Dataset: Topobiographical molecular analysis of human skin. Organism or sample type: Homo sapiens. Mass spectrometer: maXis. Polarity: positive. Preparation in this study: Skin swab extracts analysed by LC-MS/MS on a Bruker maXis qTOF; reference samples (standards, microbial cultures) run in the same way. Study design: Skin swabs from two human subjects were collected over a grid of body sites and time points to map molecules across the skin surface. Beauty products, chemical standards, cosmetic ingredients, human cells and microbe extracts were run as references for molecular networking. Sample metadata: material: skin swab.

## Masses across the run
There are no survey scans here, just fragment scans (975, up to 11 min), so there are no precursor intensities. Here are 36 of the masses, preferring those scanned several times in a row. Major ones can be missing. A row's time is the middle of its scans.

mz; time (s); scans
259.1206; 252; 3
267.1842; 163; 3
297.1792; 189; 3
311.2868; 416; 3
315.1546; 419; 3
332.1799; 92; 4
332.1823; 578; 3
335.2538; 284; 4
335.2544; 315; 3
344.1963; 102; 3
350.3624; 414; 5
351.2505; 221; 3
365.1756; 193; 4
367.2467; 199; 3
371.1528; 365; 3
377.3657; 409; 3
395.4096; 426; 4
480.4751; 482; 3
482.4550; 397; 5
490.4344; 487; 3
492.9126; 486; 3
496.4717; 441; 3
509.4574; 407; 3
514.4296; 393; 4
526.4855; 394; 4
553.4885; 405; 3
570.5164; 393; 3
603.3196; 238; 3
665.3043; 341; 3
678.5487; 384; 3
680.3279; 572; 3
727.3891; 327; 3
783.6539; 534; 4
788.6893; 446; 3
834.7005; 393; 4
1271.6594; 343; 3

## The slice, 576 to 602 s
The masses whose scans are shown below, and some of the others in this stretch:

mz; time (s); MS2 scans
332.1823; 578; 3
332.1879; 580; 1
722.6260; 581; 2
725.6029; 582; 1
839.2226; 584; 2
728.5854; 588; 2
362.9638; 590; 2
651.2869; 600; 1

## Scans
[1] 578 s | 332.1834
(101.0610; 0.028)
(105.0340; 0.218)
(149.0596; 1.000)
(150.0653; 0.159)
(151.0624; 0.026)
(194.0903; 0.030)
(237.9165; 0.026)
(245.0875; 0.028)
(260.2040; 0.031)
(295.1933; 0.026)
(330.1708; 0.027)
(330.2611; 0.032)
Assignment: Best ion formula, uncertain: C19H26NO4+. Likely class: Benzene and substituted derivatives. A better scan would help confirm this.
Fragment ions: m/z 149.0596 C9H9O2+ loss of C10H17NO2; m/z 105.0340 C7H5O+

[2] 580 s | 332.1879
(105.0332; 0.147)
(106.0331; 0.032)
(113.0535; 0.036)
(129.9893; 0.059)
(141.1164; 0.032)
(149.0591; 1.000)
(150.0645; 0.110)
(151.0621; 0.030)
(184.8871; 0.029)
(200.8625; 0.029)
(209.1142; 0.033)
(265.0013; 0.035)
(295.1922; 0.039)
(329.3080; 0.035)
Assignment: Best ion formula, uncertain: C19H26NO4+. Likely class: Benzene and substituted derivatives.
Fragment ions: m/z 149.0591 C9H9O2+ loss of C10H17NO2; m/z 105.0332 C7H5O+

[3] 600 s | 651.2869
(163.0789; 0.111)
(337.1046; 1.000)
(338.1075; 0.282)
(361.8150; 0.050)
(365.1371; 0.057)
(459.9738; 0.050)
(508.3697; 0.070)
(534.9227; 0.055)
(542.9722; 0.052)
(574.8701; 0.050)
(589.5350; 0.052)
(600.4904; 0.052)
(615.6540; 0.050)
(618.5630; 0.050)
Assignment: Best ion formula, uncertain: C38H44NaO8+. This ion alone may not settle the call.

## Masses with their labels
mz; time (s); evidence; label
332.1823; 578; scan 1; tentatively C19H26NO4+
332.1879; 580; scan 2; tentatively C19H26NO4+
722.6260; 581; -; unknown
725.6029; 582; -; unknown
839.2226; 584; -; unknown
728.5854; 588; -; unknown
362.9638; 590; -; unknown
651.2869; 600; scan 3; tentatively C38H44NaO8+